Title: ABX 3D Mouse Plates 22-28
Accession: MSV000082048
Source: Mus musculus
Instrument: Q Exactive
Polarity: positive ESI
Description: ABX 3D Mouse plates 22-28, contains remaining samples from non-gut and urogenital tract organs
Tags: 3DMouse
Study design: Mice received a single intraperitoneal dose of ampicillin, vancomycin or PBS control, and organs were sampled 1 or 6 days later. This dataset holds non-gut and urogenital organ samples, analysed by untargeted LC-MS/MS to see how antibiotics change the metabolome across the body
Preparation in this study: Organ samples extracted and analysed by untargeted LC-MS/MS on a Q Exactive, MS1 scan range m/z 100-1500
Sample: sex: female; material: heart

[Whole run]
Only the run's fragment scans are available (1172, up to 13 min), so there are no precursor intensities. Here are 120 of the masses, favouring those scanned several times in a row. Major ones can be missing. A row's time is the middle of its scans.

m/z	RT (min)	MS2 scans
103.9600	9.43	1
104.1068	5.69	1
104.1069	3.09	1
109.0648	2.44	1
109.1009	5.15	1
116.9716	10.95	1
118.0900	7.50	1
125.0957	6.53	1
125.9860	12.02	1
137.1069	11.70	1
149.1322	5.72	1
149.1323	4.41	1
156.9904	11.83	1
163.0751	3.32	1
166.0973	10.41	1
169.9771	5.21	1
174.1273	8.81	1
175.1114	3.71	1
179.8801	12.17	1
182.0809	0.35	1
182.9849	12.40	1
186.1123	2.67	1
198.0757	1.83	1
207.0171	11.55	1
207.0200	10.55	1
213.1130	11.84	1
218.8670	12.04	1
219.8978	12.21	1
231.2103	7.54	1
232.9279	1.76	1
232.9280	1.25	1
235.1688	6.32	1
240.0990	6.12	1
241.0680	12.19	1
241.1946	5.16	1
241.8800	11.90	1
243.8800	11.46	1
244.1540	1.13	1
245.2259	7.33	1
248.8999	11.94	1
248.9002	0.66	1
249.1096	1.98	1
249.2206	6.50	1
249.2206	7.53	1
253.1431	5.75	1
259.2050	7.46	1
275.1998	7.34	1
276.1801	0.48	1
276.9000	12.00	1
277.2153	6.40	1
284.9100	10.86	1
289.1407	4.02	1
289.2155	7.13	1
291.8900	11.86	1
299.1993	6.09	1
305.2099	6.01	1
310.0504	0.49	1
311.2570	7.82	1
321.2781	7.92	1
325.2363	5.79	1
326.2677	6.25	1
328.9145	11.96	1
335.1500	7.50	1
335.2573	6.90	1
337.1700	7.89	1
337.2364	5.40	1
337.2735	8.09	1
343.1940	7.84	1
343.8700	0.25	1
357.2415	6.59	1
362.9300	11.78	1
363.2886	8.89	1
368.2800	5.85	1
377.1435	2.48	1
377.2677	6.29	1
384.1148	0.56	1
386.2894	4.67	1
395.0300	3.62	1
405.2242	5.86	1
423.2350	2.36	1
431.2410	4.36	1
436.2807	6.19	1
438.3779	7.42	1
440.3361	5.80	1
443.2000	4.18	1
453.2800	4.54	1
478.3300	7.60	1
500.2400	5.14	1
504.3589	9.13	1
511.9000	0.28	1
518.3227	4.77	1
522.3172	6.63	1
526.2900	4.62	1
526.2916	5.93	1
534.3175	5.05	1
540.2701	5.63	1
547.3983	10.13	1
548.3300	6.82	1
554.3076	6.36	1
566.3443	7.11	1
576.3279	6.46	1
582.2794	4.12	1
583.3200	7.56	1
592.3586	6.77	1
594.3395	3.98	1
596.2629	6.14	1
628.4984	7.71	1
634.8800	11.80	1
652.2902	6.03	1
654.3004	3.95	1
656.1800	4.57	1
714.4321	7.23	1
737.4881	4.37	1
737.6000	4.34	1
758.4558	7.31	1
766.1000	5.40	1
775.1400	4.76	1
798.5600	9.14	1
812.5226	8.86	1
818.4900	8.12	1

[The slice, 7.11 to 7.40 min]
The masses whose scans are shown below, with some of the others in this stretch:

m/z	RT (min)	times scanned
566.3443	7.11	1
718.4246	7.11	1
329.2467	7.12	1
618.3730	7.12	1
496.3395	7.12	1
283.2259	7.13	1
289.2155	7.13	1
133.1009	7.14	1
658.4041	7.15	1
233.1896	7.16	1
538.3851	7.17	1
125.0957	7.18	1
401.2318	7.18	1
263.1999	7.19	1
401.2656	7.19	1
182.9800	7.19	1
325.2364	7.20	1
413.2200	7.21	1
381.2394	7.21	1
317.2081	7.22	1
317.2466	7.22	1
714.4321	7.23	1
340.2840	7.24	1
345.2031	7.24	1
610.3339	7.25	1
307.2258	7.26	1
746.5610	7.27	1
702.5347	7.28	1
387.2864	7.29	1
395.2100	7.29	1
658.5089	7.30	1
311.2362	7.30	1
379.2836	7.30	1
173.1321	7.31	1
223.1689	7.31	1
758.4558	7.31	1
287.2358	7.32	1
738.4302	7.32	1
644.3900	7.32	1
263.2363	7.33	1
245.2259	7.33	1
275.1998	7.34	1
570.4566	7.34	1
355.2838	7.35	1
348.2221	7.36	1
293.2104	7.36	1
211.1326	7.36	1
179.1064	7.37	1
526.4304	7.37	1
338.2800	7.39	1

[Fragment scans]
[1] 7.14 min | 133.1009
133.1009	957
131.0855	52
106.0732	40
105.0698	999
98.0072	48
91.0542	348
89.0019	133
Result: Ion C10H13+, likely [M+H-H2O]+ of C10H14O; structure open. This scan alone may not settle the call. Estimated probability 0.89.
Assigned peaks: 91.0542: C7H7+; 105.0698: C8H9+; 133.1009: C10H13+ (precursor)
Ranked candidates for C10H14O [M+H-H2O]+: 4-tert-Butylphenol, CC(C)(C)c1ccc(O)cc1 0.12; p-Cymen-8-ol, Cc1ccc(C(C)(C)O)cc1 0.04; Cuminyl alcohol, CC(C)c1ccc(CO)cc1 0.03; other 0.81

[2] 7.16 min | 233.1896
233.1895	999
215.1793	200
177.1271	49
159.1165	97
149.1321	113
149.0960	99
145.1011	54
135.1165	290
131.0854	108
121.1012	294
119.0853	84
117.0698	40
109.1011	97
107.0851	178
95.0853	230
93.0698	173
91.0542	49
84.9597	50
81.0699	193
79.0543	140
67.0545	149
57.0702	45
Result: Ion formula C16H25O+; adduct and structure open. Estimated probability 1.00.
Assigned peaks: 57.0702: C4H9+; 67.0545: C5H7+; 79.0543: C6H7+; 81.0699: C6H9+; 91.0542: C7H7+; 93.0698: C7H9+; 95.0853: C7H11+; 107.0851: C8H11+; 109.1011: C8H13+; 117.0698: C9H9+; 119.0853: C9H11+; 121.1012: C9H13+; 131.0854: C10H11+; 135.1165: C10H15+; 145.1011: C11H13+; 149.0960: C10H13O+; 149.1321: C11H17+; 159.1165: C12H15+; 177.1271: C12H17O+; 215.1793: C16H23+; 233.1895: C16H25O+ (precursor)

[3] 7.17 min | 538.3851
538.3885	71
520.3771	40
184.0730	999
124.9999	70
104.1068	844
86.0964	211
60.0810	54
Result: lysophosphatidylcholine; LPC 19:0; C27H56NO7P; [M+H]+.
Assigned peaks: 60.0810: C3H10N+; 86.0964: C5H12N+; 104.1068: C5H14NO+; 124.9999: C2H6O4P+; 184.0730: C5H15NO4P+; 520.3771: C27H55NO6P+; 538.3885: C27H57NO7P+ (precursor)

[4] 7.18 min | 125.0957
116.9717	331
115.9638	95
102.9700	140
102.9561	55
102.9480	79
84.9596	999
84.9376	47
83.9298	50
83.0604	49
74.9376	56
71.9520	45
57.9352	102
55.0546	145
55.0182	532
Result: Best ion formula, uncertain: C8H13O+. This scan alone may not settle the call.

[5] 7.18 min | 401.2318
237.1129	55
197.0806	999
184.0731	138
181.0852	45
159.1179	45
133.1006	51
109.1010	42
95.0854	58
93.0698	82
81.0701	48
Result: Best ion formula, uncertain: C24H33O5+. Estimated probability 0.77.
Assigned peaks: 81.0701: C6H9+; 93.0698: C7H9+; 95.0854: C7H11+; 109.1010: C8H13+; 133.1006: C10H13+; 181.0852: C10H13O3+; 197.0806: C10H13O4+

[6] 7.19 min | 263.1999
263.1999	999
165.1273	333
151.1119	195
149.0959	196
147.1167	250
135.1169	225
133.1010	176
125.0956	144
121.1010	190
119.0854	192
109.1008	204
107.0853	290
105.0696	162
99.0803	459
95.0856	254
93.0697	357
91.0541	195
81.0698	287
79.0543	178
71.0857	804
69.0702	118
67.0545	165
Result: Ion formula C17H27O2+; adduct and structure open. Estimated probability 1.00.
Assigned peaks: 67.0545: C5H7+; 69.0702: C5H9+; 71.0857: C5H11+; 79.0543: C6H7+; 81.0698: C6H9+; 91.0541: C7H7+; 93.0697: C7H9+; 95.0856: C7H11+; 99.0803: C6H11O+; 105.0696: C8H9+; 107.0853: C8H11+; 109.1008: C8H13+; 119.0854: C9H11+; 121.1010: C9H13+; 125.0956: C8H13O+; 133.1010: C10H13+; 135.1169: C10H15+; 147.1167: C11H15+; 149.0959: C10H13O+; 151.1119: C10H15O+; 165.1273: C11H17O+; 263.1999: C17H27O2+ (precursor)

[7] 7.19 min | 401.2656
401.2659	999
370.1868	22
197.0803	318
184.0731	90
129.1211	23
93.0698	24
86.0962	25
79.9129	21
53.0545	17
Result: Best ion formula, uncertain: C23H38NaO4+. This ion alone may not settle the call. Estimated probability 0.83.
Assigned peaks: 93.0698: C7H9+; 197.0803: C10H13O4+; 401.2659: C23H38NaO4+ (precursor)

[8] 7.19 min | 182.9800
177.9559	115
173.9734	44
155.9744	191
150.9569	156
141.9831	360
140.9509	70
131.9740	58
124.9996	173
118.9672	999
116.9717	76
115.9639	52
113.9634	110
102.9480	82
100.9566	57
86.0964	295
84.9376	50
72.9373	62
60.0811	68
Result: Likely inorganic or metal-containing ion. Estimated probability 0.80.

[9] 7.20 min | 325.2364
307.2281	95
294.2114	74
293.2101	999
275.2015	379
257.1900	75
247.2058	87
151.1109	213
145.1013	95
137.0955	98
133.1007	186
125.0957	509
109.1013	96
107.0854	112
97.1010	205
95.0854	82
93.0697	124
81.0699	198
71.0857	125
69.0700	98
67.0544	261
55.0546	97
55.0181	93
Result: Ion C19H33O4+, likely [M+H]+ of C19H32O4; structure open. Estimated probability 0.90.
Assigned peaks: 55.0181: C3H3O+; 55.0546: C4H7+; 67.0544: C5H7+; 69.0700: C5H9+; 71.0857: C5H11+; 81.0699: C6H9+; 93.0697: C7H9+; 95.0854: C7H11+; 97.1010: C7H13+; 107.0854: C8H11+; 109.1013: C8H13+; 125.0957: C8H13O+; 133.1007: C10H13+; 137.0955: C9H13O+; 145.1013: C11H13+; 151.1109: C10H15O+; 247.2058: C17H27O+; 257.1900: C18H25O+; 293.2101: C18H29O3+

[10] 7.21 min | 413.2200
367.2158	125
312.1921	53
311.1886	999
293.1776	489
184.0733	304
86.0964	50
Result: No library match. Candidate ion formulas, none certain: C19H33N4O4S+ 0.08. Mass differences fit CH2O2 to 367.2158. Fragments with one fitting formula: 86.0964 C5H12N+.

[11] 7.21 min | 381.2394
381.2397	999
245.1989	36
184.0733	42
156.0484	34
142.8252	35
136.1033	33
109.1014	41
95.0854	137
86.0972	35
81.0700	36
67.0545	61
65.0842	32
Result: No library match. No formula scored well. Fragments with one fitting formula: 109.1014 C8H13+, 95.0854 C7H11+, 81.0700 C6H9+, 67.0545 C5H7+.

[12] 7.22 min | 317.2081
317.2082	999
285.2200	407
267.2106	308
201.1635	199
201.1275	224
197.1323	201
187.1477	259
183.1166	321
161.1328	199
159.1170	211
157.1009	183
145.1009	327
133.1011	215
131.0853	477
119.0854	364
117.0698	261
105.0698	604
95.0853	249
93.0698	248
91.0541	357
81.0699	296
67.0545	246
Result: Best ion formula, uncertain: C18H30NaO3+. This scan alone may not settle the call. Estimated probability 0.75.
Assigned peaks: 67.0545: C5H7+; 81.0699: C6H9+; 91.0541: C7H7+; 93.0698: C7H9+; 95.0853: C7H11+; 105.0698: C8H9+; 117.0698: C9H9+; 119.0854: C9H11+; 131.0853: C10H11+; 133.1011: C10H13+; 145.1009: C11H13+; 157.1009: C12H13+; 159.1170: C12H15+; 161.1328: C12H17+; 187.1477: C14H19+; 197.1323: C15H17+; 201.1635: C15H21+; 317.2082: C18H30NaO3+ (precursor)
Ranked candidates for C18H30O3 [M+Na]+: NP-40, CC(C)(C)CC(C)(C)c1ccc(OCCOCCO)cc1 0.26; juvenile hormone I, CCC(=CCCC(C)=CC(=O)OC)CCC1OC1(C)CC 0.05; other 0.69

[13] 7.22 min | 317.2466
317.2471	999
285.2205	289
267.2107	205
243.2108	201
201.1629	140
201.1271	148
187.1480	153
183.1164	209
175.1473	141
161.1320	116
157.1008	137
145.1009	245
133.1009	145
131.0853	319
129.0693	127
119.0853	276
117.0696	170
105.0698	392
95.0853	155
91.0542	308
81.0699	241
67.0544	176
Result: Ion formula C21H33O2+; adduct and structure open. Estimated probability 1.00.
Assigned peaks: 67.0544: C5H7+; 81.0699: C6H9+; 91.0542: C7H7+; 95.0853: C7H11+; 105.0698: C8H9+; 117.0696: C9H9+; 119.0853: C9H11+; 129.0693: C10H9+; 131.0853: C10H11+; 133.1009: C10H13+; 145.1009: C11H13+; 157.1008: C12H13+; 161.1320: C12H17+; 175.1473: C13H19+; 187.1480: C14H19+; 201.1271: C14H17O+; 201.1629: C15H21+; 243.2108: C18H27+; 267.2107: C20H27+; 285.2205: C20H29O+; 317.2471: C21H33O2+ (precursor)

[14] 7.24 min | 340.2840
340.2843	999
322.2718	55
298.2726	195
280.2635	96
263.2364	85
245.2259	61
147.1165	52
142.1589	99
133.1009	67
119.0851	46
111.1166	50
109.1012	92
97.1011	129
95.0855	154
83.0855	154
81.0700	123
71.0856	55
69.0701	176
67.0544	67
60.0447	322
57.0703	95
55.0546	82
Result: Ion formula C20H38NO3+; adduct and structure open. Estimated probability 1.00.
Assigned peaks: 55.0546: C4H7+; 57.0703: C4H9+; 60.0447: C2H6NO+; 67.0544: C5H7+; 69.0701: C5H9+; 71.0856: C5H11+; 81.0700: C6H9+; 83.0855: C6H11+; 95.0855: C7H11+; 97.1011: C7H13+; 109.1012: C8H13+; 111.1166: C8H15+; 119.0851: C9H11+; 133.1009: C10H13+; 142.1589: C9H20N+; 147.1165: C11H15+; 245.2259: C18H29+; 263.2364: C18H31O+; 280.2635: C18H34NO+; 298.2726: C18H36NO2+; 340.2843: C20H38NO3+ (precursor)

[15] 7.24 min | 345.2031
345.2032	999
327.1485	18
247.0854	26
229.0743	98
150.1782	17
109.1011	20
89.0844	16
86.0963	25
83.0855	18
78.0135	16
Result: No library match. No formula scored well. Fragments with one fitting formula: 109.1011 C8H13+, 86.0963 C5H12N+, 83.0855 C6H11+. Often a marker: 86.0963 (leucine or isoleucine immonium); isomers are possible.

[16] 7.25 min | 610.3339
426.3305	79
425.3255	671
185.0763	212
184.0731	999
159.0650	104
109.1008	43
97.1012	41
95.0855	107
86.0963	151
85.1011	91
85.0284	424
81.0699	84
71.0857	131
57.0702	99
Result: Tentatively the lipid PS 22:1;O (C28H52NO11P, [M+H]+). Estimated probability 0.90.
Assigned peaks: 57.0702: C4H9+; 71.0857: C5H11+; 81.0699: C6H9+; 85.0284: C4H5O2+; 85.1011: C6H13+; 86.0963: C5H12N+; 95.0855: C7H11+; 97.1012: C7H13+; 109.1008: C8H13+; 159.0650: C7H11O4+; 184.0731: C5H15NO4P+; 425.3255: C25H45O5+

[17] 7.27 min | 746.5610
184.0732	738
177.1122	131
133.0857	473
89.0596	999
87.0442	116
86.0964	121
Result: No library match. No formula scored well. Fragments with one fitting formula: 133.0857 C6H13O3+, 89.0596 C4H9O2+, 87.0442 C4H7O2+, 86.0964 C5H12N+. Often a marker: 133.0857 (polyethylene glycol unit), 89.0596 (polyethylene glycol unit); isomers are possible.

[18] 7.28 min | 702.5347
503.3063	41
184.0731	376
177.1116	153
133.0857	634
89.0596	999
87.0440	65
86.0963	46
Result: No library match. No formula scored well. Fragments with one fitting formula: 133.0857 C6H13O3+, 89.0596 C4H9O2+, 87.0440 C4H7O2+. Often a marker: 133.0857 (polyethylene glycol unit), 89.0596 (polyethylene glycol unit); isomers are possible.

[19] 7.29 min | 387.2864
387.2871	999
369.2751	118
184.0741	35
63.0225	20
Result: Best ion formula, uncertain: C23H40NaO3+. This ion alone may not settle the call. Estimated probability 0.53.
Assigned peaks: 63.0225: C5H3+; 369.2751: C23H38NaO2+; 387.2871: C23H40NaO3+ (precursor)

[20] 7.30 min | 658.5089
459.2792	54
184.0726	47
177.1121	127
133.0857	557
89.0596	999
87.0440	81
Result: Ion C33H72NO11+, likely [M+NH4]+ of C33H68O11; structure open. Estimated probability 0.78. Class: Organooxygen compounds.
Assigned peaks: 87.0440: C4H7O2+; 89.0596: C4H9O2+; 133.0857: C6H13O3+; 177.1121: C8H17O4+; 459.2792: C20H43O11+
Ranked candidates for C33H68O11 [M+NH4]+: C13-Alcohol-10-ethoxylate, CCCCCCCCCCCCCOCCOCCOCCOCCOCCOCCOCCOCCOCCOCCO 0.23; CCCCCCCCCCCC(C)OCCOCCOCCOCCOCCOCCOCCOCCOCCOCCO 0.20; CC(C)CCCCCCCCCCOCCOCCOCCOCCOCCOCCOCCOCCOCCOCCO 0.05; other 0.52

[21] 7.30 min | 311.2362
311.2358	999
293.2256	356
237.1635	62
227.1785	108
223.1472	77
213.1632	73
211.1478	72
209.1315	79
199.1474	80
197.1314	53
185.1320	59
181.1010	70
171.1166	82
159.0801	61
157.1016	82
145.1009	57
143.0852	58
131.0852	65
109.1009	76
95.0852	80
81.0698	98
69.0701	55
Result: Ion formula C22H31O+; adduct and structure open. Estimated probability 0.99.
Assigned peaks: 69.0701: C5H9+; 81.0698: C6H9+; 95.0852: C7H11+; 109.1009: C8H13+; 131.0852: C10H11+; 143.0852: C11H11+; 145.1009: C11H13+; 157.1016: C12H13+; 159.0801: C11H11O+; 171.1166: C13H15+; 181.1010: C14H13+; 185.1320: C14H17+; 197.1314: C15H17+; 199.1474: C15H19+; 209.1315: C16H17+; 211.1478: C16H19+; 213.1632: C16H21+; 223.1472: C17H19+; 227.1785: C17H23+; 237.1635: C18H21+; 293.2256: C22H29+; 311.2358: C22H31O+ (precursor)

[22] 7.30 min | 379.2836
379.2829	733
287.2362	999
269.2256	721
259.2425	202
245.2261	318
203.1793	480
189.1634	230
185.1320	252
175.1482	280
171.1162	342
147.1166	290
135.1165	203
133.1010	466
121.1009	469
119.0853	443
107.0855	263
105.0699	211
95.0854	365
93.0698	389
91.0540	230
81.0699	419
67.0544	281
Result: Ion C23H39O4+, likely [M+H]+ of C23H38O4; structure open. Estimated probability 0.99. Class: Glycerolipids.
Assigned peaks: 67.0544: C5H7+; 81.0699: C6H9+; 91.0540: C7H7+; 93.0698: C7H9+; 95.0854: C7H11+; 105.0699: C8H9+; 107.0855: C8H11+; 119.0853: C9H11+; 121.1009: C9H13+; 133.1010: C10H13+; 135.1165: C10H15+; 147.1166: C11H15+; 171.1162: C13H15+; 175.1482: C13H19+; 185.1320: C14H17+; 189.1634: C14H21+; 203.1793: C15H23+; 245.2261: C18H29+; 259.2425: C19H31+; 269.2256: C20H29+; 287.2362: C20H31O+; 379.2829: C23H39O4+ (precursor)

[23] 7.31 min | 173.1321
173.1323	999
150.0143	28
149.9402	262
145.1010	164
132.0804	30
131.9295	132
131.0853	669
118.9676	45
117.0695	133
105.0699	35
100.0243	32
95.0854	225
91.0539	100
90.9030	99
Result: Ion formula C13H17+; adduct and structure open. Estimated probability 0.98.
Assigned peaks: 91.0539: C7H7+; 95.0854: C7H11+; 105.0699: C8H9+; 117.0695: C9H9+; 131.0853: C10H11+; 145.1010: C11H13+; 173.1323: C13H17+ (precursor)

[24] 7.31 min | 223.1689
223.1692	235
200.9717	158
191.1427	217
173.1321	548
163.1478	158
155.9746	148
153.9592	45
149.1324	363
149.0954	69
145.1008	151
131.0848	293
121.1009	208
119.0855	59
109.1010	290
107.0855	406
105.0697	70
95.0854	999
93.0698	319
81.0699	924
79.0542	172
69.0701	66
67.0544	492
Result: Ion formula C14H23O2+; adduct and structure open. Estimated probability 1.00.
Assigned peaks: 67.0544: C5H7+; 69.0701: C5H9+; 79.0542: C6H7+; 81.0699: C6H9+; 93.0698: C7H9+; 95.0854: C7H11+; 105.0697: C8H9+; 107.0855: C8H11+; 109.1010: C8H13+; 119.0855: C9H11+; 121.1009: C9H13+; 145.1008: C11H13+; 149.0954: C10H13O+; 149.1324: C11H17+; 163.1478: C12H19+; 173.1321: C13H17+; 191.1427: C13H19O+; 223.1692: C14H23O2+ (precursor)

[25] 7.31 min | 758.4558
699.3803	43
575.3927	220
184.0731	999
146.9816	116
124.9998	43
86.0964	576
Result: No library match. Candidate ion formulas, none certain: C37H70NNaO11P+ 0.22. Fragments with one fitting formula: 86.0964 C5H12N+.

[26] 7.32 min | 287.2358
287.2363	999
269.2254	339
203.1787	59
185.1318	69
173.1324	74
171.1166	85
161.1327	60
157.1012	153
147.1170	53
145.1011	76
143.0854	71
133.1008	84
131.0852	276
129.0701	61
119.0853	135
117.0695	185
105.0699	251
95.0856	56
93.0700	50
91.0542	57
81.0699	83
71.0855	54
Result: Ion formula C20H31O+; adduct and structure open. Estimated probability 1.00.
Assigned peaks: 71.0855: C5H11+; 81.0699: C6H9+; 91.0542: C7H7+; 93.0700: C7H9+; 95.0856: C7H11+; 105.0699: C8H9+; 117.0695: C9H9+; 119.0853: C9H11+; 129.0701: C10H9+; 131.0852: C10H11+; 133.1008: C10H13+; 143.0854: C11H11+; 145.1011: C11H13+; 147.1170: C11H15+; 157.1012: C12H13+; 161.1327: C12H17+; 171.1166: C13H15+; 173.1324: C13H17+; 185.1318: C14H17+; 203.1787: C15H23+; 269.2254: C20H29+; 287.2363: C20H31O+ (precursor)

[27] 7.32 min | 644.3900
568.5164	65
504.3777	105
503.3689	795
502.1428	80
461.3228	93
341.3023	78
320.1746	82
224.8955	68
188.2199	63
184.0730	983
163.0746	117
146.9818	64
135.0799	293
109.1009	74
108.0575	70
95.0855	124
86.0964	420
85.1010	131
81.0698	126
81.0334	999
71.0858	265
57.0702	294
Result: Best ion formula, uncertain: C33H59NO9P+. This scan alone may not settle the call. Estimated probability 0.81.
Assigned peaks: 57.0702: C4H9+; 71.0858: C5H11+; 81.0334: C5H5O+; 81.0698: C6H9+; 85.1010: C6H13+; 86.0964: C5H12N+; 95.0855: C7H11+; 109.1009: C8H13+; 135.0799: C9H11O+; 163.0746: C10H11O2+; 184.0730: C5H15NO4P+

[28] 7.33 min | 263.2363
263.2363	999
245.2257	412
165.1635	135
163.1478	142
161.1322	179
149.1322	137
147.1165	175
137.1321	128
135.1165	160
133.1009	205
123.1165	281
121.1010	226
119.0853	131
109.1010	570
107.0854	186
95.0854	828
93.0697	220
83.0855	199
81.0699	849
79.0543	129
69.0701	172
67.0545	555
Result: Ion formula C18H31O+; adduct and structure open. Estimated probability 1.00. Class: Fatty Acyls.
Assigned peaks: 67.0545: C5H7+; 69.0701: C5H9+; 79.0543: C6H7+; 81.0699: C6H9+; 83.0855: C6H11+; 93.0697: C7H9+; 95.0854: C7H11+; 107.0854: C8H11+; 109.1010: C8H13+; 119.0853: C9H11+; 121.1010: C9H13+; 123.1165: C9H15+; 133.1009: C10H13+; 135.1165: C10H15+; 137.1321: C10H17+; 147.1165: C11H15+; 149.1322: C11H17+; 161.1322: C12H17+; 163.1478: C12H19+; 165.1635: C12H21+; 245.2257: C18H29+; 263.2363: C18H31O+ (precursor)

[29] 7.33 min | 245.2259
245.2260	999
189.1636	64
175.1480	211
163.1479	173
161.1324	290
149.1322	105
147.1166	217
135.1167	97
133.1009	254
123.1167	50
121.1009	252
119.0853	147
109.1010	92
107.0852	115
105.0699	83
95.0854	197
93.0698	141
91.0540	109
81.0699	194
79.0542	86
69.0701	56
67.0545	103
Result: Ion formula C18H29+; adduct and structure open. Estimated probability 1.00.
Assigned peaks: 67.0545: C5H7+; 69.0701: C5H9+; 79.0542: C6H7+; 81.0699: C6H9+; 91.0540: C7H7+; 93.0698: C7H9+; 95.0854: C7H11+; 105.0699: C8H9+; 107.0852: C8H11+; 109.1010: C8H13+; 119.0853: C9H11+; 121.1009: C9H13+; 123.1167: C9H15+; 133.1009: C10H13+; 135.1167: C10H15+; 147.1166: C11H15+; 149.1322: C11H17+; 161.1324: C12H17+; 163.1479: C12H19+; 175.1480: C13H19+; 189.1636: C14H21+; 245.2260: C18H29+ (precursor)

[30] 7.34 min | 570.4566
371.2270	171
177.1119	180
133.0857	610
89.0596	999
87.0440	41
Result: Ion C29H64NO9+, likely [M+NH4]+ of C29H60O9; structure open. Estimated probability 0.96.
Assigned peaks: 87.0440: C4H7O2+; 89.0596: C4H9O2+; 133.0857: C6H13O3+; 177.1119: C8H17O4+; 371.2270: C16H35O9+
Ranked candidates for C29H60O9 [M+NH4]+: CCCCCCCCCCCC(C)OCCOCCOCCOCCOCCOCCOCCOCCO 0.26; CCCCCCCCCCCCCOCCOCCOCCOCCOCCOCCOCCOCCO 0.14; CCCCCCCCCCC(CC)OCCOCCOCCOCCOCCOCCOCCOCCO (in silico) 0.04; CCCCCCC(CCCCCC)OCCOCCOCCOCCOCCOCCOCCOCCO (in silico) 0.03; other 0.53

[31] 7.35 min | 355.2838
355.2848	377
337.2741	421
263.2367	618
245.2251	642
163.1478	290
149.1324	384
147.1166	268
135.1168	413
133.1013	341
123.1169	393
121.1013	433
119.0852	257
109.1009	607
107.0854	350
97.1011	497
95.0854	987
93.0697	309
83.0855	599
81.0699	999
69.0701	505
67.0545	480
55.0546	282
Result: Ion C21H39O4+, likely [M+H]+ of C21H38O4; structure open. Estimated probability 0.96.
Assigned peaks: 55.0546: C4H7+; 67.0545: C5H7+; 69.0701: C5H9+; 81.0699: C6H9+; 83.0855: C6H11+; 93.0697: C7H9+; 95.0854: C7H11+; 97.1011: C7H13+; 107.0854: C8H11+; 109.1009: C8H13+; 119.0852: C9H11+; 121.1013: C9H13+; 123.1169: C9H15+; 133.1013: C10H13+; 135.1168: C10H15+; 147.1166: C11H15+; 149.1324: C11H17+; 163.1478: C12H19+; 245.2251: C18H29+; 263.2367: C18H31O+; 337.2741: C21H37O3+; 355.2848: C21H39O4+ (precursor)

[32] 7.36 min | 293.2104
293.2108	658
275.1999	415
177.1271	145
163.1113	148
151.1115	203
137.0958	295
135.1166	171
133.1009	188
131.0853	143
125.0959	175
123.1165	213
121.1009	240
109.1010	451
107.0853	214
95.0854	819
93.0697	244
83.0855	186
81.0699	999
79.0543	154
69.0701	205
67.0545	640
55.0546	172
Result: Ion formula C18H29O3+; adduct and structure open. Estimated probability 1.00. Class: Fatty Acyls.
Assigned peaks: 55.0546: C4H7+; 67.0545: C5H7+; 69.0701: C5H9+; 79.0543: C6H7+; 81.0699: C6H9+; 83.0855: C6H11+; 93.0697: C7H9+; 95.0854: C7H11+; 107.0853: C8H11+; 109.1010: C8H13+; 121.1009: C9H13+; 123.1165: C9H15+; 125.0959: C8H13O+; 131.0853: C10H11+; 133.1009: C10H13+; 135.1166: C10H15+; 137.0958: C9H13O+; 151.1115: C10H15O+; 163.1113: C11H15O+; 177.1271: C12H17O+; 275.1999: C18H27O2+; 293.2108: C18H29O3+ (precursor)

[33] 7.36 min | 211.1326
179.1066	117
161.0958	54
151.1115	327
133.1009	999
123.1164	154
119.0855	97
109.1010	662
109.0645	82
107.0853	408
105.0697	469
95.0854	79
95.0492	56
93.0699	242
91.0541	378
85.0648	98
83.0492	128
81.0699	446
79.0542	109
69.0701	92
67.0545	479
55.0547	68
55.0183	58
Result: Ion C12H19O3+, likely [M+H]+ of C12H18O3; structure open. Estimated probability 0.82.
Assigned peaks: 55.0183: C3H3O+; 55.0547: C4H7+; 67.0545: C5H7+; 69.0701: C5H9+; 79.0542: C6H7+; 81.0699: C6H9+; 83.0492: C5H7O+; 85.0648: C5H9O+; 91.0541: C7H7+; 93.0699: C7H9+; 95.0492: C6H7O+; 95.0854: C7H11+; 105.0697: C8H9+; 107.0853: C8H11+; 109.0645: C7H9O+; 109.1010: C8H13+; 119.0855: C9H11+; 123.1164: C9H15+; 133.1009: C10H13+; 151.1115: C10H15O+; 161.0958: C11H13O+; 179.1066: C11H15O2+

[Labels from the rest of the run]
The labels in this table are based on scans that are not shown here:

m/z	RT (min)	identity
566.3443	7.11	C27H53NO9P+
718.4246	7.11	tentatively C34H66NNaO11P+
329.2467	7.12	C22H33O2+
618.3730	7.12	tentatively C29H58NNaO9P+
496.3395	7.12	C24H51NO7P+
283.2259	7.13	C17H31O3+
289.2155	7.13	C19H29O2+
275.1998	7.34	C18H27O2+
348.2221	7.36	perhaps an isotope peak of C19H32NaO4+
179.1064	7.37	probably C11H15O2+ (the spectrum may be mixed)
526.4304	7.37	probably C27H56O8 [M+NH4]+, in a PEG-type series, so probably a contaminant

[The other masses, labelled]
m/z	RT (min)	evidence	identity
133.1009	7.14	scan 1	probably C10H14O [M+H-H2O]+
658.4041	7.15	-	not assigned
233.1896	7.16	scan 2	C16H25O+
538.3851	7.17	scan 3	LPC 19:0, C27H56NO7P [M+H]+
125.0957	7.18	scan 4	tentatively C8H13O+
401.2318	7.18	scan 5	tentatively C24H33O5+
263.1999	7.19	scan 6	C17H27O2+
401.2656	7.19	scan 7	tentatively C23H38NaO4+
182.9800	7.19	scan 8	probably an inorganic or metal-containing ion
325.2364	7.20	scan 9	probably C19H32O4 [M+H]+
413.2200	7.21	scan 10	not assigned
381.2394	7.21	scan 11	not assigned
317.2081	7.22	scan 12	tentatively C18H30NaO3+
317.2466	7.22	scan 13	C21H33O2+
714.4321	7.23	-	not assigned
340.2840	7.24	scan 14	C20H38NO3+
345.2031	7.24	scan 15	not assigned
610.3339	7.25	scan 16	tentatively PS 22:1;O, C28H52NO11P [M+H]+
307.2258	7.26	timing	probably [M+H-H2O]+ of the molecule that gives 325.2364 (C19H32O4)
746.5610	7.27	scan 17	not assigned
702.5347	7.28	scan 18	not assigned
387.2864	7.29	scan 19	tentatively C23H40NaO3+
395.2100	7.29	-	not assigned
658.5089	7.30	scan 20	probably C33H68O11 [M+NH4]+
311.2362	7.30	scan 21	C22H31O+
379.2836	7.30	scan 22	probably C23H38O4 [M+H]+
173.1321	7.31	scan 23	C13H17+
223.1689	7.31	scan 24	C14H23O2+
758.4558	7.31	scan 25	not assigned
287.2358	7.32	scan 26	C20H31O+
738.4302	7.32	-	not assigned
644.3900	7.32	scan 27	tentatively C33H59NO9P+
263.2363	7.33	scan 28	C18H31O+
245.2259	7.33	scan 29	C18H29+
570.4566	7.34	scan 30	probably C29H60O9 [M+NH4]+, in a PEG-type series, so probably a contaminant
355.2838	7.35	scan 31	probably C21H38O4 [M+H]+
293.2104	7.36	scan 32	C18H29O3+
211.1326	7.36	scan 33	probably C12H18O3 [M+H]+
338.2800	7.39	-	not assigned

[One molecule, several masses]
- At 7.20 min, 2 masses probably come from one molecule, C19H32O4: 325.2364 [M+H]+ and 307.2258 [M+H-H2O]+.